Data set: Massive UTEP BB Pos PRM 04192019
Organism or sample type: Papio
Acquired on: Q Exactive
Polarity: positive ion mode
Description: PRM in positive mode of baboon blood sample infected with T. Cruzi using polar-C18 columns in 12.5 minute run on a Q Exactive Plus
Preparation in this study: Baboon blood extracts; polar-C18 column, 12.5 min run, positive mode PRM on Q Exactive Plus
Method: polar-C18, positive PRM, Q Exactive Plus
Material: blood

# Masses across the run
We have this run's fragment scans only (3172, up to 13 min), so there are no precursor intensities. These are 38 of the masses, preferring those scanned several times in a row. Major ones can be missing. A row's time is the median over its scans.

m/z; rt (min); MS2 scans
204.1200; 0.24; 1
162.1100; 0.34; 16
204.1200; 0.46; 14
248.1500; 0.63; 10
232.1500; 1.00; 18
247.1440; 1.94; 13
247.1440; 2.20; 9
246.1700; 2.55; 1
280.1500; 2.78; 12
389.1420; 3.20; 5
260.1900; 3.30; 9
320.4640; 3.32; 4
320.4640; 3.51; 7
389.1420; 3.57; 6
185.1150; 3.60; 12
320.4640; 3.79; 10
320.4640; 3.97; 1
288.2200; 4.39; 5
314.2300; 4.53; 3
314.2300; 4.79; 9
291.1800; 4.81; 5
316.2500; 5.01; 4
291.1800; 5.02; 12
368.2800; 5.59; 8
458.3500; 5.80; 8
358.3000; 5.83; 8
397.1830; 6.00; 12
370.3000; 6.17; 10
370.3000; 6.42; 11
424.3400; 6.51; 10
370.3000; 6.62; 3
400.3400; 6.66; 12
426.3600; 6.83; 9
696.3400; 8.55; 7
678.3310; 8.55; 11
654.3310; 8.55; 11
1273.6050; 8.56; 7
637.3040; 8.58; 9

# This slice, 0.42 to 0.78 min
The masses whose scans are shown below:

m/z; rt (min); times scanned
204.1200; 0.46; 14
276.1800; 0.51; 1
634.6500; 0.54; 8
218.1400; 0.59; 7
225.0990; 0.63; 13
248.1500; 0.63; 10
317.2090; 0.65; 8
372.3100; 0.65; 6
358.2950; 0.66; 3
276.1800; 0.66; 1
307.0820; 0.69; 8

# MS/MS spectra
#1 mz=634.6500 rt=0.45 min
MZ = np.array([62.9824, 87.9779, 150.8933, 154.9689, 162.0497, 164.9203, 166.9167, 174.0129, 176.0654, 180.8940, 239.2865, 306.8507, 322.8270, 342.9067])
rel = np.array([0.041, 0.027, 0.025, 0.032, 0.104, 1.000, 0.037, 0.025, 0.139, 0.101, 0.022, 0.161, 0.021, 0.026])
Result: Reads as inorganic or metal-containing ion. Confidence 0.80.

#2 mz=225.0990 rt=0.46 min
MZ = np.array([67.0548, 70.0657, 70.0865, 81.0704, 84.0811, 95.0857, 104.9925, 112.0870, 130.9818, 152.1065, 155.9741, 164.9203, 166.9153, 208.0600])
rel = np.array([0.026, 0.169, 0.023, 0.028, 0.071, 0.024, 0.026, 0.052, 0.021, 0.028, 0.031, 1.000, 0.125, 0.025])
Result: Reads as inorganic or metal-containing ion. This scan alone may not settle the call. Confidence 0.78.

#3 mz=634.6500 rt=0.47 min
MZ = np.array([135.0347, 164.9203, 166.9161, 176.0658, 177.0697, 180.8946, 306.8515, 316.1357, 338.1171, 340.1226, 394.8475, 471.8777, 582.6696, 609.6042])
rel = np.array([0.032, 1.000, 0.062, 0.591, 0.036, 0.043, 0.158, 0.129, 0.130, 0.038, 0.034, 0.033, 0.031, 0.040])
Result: Reads as inorganic or metal-containing ion. Confidence 0.80.

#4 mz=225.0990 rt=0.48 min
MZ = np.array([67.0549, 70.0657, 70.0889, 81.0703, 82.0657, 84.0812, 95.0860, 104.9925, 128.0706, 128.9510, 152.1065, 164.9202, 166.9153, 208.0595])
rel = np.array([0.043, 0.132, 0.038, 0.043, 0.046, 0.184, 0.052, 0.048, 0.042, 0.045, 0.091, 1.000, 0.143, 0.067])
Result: Reads as inorganic or metal-containing ion. This scan alone may not settle the call. Confidence 0.78.

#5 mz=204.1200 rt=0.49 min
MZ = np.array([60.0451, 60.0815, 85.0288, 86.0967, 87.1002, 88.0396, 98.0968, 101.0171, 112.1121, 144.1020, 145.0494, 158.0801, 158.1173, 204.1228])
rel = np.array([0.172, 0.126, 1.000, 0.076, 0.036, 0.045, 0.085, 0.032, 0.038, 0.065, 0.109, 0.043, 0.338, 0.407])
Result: Reads as inorganic or metal-containing ion. This scan alone may not settle the call. Confidence 0.78.

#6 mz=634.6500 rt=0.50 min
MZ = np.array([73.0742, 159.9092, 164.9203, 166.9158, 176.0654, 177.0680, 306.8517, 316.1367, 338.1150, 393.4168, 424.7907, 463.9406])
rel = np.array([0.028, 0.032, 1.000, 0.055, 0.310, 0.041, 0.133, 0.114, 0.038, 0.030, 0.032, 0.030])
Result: Reads as inorganic or metal-containing ion. Confidence 0.80.

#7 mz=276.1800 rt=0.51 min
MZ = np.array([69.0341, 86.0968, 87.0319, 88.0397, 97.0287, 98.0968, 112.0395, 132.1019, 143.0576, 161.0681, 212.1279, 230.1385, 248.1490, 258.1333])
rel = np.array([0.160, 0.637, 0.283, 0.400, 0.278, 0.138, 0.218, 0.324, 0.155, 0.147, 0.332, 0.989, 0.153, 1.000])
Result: Reads as inorganic or metal-containing ion. This scan alone may not settle the call. Confidence 0.78.

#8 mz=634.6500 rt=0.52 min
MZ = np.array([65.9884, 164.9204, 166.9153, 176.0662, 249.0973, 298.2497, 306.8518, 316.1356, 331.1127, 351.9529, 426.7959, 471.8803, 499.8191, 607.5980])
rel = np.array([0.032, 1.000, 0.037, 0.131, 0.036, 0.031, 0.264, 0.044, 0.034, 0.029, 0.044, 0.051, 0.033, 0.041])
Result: Reads as inorganic or metal-containing ion. Confidence 0.80.

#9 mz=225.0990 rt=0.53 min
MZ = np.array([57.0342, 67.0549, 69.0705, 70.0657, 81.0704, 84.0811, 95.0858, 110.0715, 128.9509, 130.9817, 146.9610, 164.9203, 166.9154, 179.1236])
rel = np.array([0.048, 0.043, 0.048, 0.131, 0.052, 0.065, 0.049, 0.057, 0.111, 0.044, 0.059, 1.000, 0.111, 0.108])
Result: Reads as inorganic or metal-containing ion. This scan alone may not settle the call. Confidence 0.78.

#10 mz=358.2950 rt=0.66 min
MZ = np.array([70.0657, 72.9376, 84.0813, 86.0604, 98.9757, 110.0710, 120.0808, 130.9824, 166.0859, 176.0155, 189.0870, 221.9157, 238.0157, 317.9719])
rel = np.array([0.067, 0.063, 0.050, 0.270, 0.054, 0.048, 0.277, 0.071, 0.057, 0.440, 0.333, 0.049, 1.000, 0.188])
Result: Ion formula probably C20H40NO4+. The call may need more than this one scan. Much of the strong signal is not assigned to this ion.

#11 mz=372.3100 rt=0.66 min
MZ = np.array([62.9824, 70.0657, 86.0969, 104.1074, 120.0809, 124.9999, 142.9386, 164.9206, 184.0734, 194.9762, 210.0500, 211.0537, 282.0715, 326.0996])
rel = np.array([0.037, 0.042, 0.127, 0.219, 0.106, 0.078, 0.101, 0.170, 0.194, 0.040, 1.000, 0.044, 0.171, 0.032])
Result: Ion formula probably C21H42NO4+. This scan alone may not settle the call. Much of the strong signal is not assigned to this ion.

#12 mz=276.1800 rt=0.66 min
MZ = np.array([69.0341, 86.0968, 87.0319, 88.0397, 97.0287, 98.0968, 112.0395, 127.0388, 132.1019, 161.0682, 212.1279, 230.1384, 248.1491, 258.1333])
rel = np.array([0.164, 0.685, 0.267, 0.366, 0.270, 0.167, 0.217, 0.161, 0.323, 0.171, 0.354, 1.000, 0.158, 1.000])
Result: Reads as inorganic or metal-containing ion. This scan alone may not settle the call. Confidence 0.78.

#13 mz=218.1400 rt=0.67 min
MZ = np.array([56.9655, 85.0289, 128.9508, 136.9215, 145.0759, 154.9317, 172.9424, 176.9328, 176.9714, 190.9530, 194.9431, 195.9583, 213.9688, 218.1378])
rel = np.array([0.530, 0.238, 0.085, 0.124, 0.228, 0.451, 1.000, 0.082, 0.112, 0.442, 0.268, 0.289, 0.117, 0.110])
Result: Composition C10H20NO4+; not identified further. This scan alone may not settle the call. Much of the strong signal is not assigned to this ion.

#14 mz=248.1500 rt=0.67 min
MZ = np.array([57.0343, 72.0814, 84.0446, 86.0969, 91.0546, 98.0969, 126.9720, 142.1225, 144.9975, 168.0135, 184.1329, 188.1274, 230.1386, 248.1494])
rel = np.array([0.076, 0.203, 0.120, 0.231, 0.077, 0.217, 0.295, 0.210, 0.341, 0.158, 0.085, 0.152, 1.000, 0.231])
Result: Ion formula probably C11H22NO5+. This scan alone may not settle the call. Confidence 0.76.
Fragment ions: m/z 248.1494 C11H22NO5+ (precursor); m/z 230.1386 C11H20NO4+ (loss of H2O); m/z 188.1274 C9H18NO3+ (loss of C2H4O2); m/z 184.1329 C10H18NO2+ (loss of CH2O2 + H2O); m/z 142.1225 C8H16NO+; m/z 98.0969 C6H12N+; m/z 91.0546 C7H7+; m/z 86.0969 C5H12N+; m/z 84.0446 C4H6NO+; m/z 72.0814 C4H10N+; m/z 57.0343 C3H5O+

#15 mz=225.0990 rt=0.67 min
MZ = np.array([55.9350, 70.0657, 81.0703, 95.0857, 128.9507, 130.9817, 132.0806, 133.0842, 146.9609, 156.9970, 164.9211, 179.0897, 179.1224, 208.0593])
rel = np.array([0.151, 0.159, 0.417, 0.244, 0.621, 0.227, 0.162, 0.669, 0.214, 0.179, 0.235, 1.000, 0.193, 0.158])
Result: Reads as inorganic or metal-containing ion. This scan alone may not settle the call. Confidence 0.78.

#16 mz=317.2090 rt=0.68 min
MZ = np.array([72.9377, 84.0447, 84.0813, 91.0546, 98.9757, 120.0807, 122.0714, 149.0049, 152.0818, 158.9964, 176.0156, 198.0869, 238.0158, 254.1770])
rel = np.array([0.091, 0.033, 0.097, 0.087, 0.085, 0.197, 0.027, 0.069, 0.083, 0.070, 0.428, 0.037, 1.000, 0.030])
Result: Ion formula probably C15H29N2O5+. This scan alone may not settle the call. Much of the strong signal is not assigned to this ion.

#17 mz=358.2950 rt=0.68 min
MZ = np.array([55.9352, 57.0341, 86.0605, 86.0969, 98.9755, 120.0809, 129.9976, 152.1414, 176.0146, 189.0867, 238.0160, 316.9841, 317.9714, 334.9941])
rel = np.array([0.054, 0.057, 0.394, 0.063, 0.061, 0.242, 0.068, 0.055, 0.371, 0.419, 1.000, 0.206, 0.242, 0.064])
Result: Low-mass fragments fit 120.0809 C8H10N+, 86.0969 C5H12N+, 86.0605 C4H8NO+, 57.0341 C3H5O+. Possible markers: 120.0809 (phenylalanine immonium).

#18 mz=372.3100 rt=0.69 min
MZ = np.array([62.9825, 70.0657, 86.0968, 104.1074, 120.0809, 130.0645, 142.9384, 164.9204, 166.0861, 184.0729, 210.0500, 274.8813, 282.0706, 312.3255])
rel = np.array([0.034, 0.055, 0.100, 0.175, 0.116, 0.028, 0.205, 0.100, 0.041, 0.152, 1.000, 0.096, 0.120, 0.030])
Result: Ion formula probably C21H42NO4+. This scan alone may not settle the call. Much of the strong signal is not assigned to this ion.

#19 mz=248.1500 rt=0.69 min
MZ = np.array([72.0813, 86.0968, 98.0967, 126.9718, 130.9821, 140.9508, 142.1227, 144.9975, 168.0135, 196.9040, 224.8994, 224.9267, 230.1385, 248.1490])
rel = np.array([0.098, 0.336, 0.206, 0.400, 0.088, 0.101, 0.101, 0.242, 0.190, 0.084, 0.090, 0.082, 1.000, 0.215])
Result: Ion formula probably C11H22NO5+. This scan alone may not settle the call. Confidence 0.79.
Fragment ions: m/z 248.1490 C11H22NO5+ (precursor); m/z 230.1385 C11H20NO4+ (loss of H2O); m/z 142.1227 C8H16NO+; m/z 98.0967 C6H12N+; m/z 86.0968 C5H12N+; m/z 72.0813 C4H10N+

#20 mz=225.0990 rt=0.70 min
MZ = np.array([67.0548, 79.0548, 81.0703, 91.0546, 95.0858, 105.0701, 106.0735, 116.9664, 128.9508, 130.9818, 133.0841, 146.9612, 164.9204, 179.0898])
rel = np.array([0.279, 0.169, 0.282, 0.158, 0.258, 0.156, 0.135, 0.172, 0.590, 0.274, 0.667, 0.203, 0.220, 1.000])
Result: Reads as inorganic or metal-containing ion. This scan alone may not settle the call. Confidence 0.78.

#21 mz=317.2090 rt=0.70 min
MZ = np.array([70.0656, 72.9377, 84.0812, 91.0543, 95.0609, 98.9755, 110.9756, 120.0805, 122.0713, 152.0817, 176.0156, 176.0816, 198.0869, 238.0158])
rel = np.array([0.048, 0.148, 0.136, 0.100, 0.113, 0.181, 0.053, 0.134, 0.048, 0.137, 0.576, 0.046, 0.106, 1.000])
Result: Ion formula probably C15H29N2O5+. This scan alone may not settle the call. Much of the strong signal is not assigned to this ion.

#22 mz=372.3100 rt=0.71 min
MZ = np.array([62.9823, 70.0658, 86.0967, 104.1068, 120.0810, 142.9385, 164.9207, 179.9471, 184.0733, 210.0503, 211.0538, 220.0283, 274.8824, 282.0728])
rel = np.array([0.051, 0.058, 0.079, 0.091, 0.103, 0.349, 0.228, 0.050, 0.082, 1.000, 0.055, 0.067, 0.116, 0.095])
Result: Ion formula probably C21H42NO4+. This scan alone may not settle the call. Much of the strong signal is not assigned to this ion.

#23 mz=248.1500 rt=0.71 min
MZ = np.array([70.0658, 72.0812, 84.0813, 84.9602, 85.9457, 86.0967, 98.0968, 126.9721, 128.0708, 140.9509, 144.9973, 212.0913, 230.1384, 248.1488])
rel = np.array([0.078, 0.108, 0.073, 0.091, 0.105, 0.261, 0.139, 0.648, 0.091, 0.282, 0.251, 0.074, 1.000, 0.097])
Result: Ion formula probably C11H22NO5+. This scan alone may not settle the call. Confidence 0.78.
Fragment ions: m/z 248.1488 C11H22NO5+ (precursor); m/z 230.1384 C11H20NO4+ (loss of H2O); m/z 128.0708 C6H10NO2+; m/z 98.0968 C6H12N+; m/z 86.0967 C5H12N+; m/z 84.0813 C5H10N+; m/z 72.0812 C4H10N+; m/z 70.0658 C4H8N+

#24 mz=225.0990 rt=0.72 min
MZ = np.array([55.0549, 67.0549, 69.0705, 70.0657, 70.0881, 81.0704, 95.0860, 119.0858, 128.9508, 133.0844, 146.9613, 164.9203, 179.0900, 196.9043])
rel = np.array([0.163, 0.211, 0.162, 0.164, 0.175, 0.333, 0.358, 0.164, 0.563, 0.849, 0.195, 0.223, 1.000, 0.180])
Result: Reads as inorganic or metal-containing ion. This scan alone may not settle the call. Confidence 0.78.

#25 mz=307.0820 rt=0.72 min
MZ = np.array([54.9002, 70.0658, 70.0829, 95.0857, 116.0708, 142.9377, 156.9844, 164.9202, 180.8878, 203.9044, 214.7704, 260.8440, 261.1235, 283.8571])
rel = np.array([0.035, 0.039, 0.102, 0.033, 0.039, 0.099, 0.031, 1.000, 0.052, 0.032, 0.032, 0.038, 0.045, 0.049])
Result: Ranked ion formulas (unconfirmed): C15H20BrN2+, score 0.09.

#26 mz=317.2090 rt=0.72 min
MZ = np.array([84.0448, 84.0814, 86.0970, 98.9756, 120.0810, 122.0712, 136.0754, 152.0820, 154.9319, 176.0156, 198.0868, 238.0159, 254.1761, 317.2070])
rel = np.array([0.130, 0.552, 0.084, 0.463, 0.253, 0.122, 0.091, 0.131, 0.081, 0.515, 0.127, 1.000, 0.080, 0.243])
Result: Ion formula probably C15H29N2O5+. This scan alone may not settle the call.

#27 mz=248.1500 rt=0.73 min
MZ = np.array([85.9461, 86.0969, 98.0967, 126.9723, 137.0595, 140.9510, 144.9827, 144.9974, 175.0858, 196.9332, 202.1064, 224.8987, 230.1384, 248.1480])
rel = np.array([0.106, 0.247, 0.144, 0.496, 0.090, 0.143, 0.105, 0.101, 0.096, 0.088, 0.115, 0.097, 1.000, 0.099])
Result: Ion formula probably C11H22NO5+. This scan alone may not settle the call. Confidence 0.77.
Fragment ions: m/z 248.1480 C11H22NO5+ (precursor); m/z 230.1384 C11H20NO4+ (loss of H2O); m/z 202.1064 C9H16NO4+ (loss of C2H6O); m/z 137.0595 C8H9O2+; m/z 98.0967 C6H12N+; m/z 86.0969 C5H12N+

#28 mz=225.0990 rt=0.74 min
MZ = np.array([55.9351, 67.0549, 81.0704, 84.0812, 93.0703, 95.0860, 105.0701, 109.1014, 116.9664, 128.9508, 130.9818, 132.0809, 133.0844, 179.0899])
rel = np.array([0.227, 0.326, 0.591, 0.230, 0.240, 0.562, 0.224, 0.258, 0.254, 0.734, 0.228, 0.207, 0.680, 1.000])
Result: Reads as inorganic or metal-containing ion. This scan alone may not settle the call. Confidence 0.78.

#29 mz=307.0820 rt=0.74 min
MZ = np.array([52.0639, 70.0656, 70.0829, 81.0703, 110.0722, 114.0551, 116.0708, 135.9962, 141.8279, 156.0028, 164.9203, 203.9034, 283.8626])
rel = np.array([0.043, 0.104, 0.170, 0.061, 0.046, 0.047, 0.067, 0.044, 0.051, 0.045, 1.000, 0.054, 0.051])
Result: Low-mass fragments fit 116.0708 C5H10NO2+, 81.0703 C6H9+, 70.0656 C4H8N+.

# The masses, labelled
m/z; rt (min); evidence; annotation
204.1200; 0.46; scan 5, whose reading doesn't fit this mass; no label
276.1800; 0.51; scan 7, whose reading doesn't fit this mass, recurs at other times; no label (perhaps background, or a peak's tail)
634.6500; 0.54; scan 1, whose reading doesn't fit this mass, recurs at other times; no label (perhaps background, or a peak's tail)
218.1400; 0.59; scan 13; probably C10H20NO4+ (the spectrum may be mixed)
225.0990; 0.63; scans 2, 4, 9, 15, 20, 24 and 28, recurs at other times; probably an inorganic or metal-containing ion (perhaps background, or a peak's tail)
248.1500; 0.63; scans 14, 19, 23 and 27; tentatively C11H22NO5+
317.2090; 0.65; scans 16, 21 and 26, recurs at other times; tentatively C15H29N2O5+ (the spectrum may be mixed) (perhaps background, or a peak's tail)
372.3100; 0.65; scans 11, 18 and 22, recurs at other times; tentatively C21H42NO4+ (the spectrum may be mixed) (perhaps background, or a peak's tail)
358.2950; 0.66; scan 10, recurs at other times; tentatively C20H40NO4+ (the spectrum may be mixed) (perhaps background, or a peak's tail)
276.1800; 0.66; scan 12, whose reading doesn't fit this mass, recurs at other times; no label (perhaps background, or a peak's tail)
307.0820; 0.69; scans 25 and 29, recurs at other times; no label (perhaps background, or a peak's tail)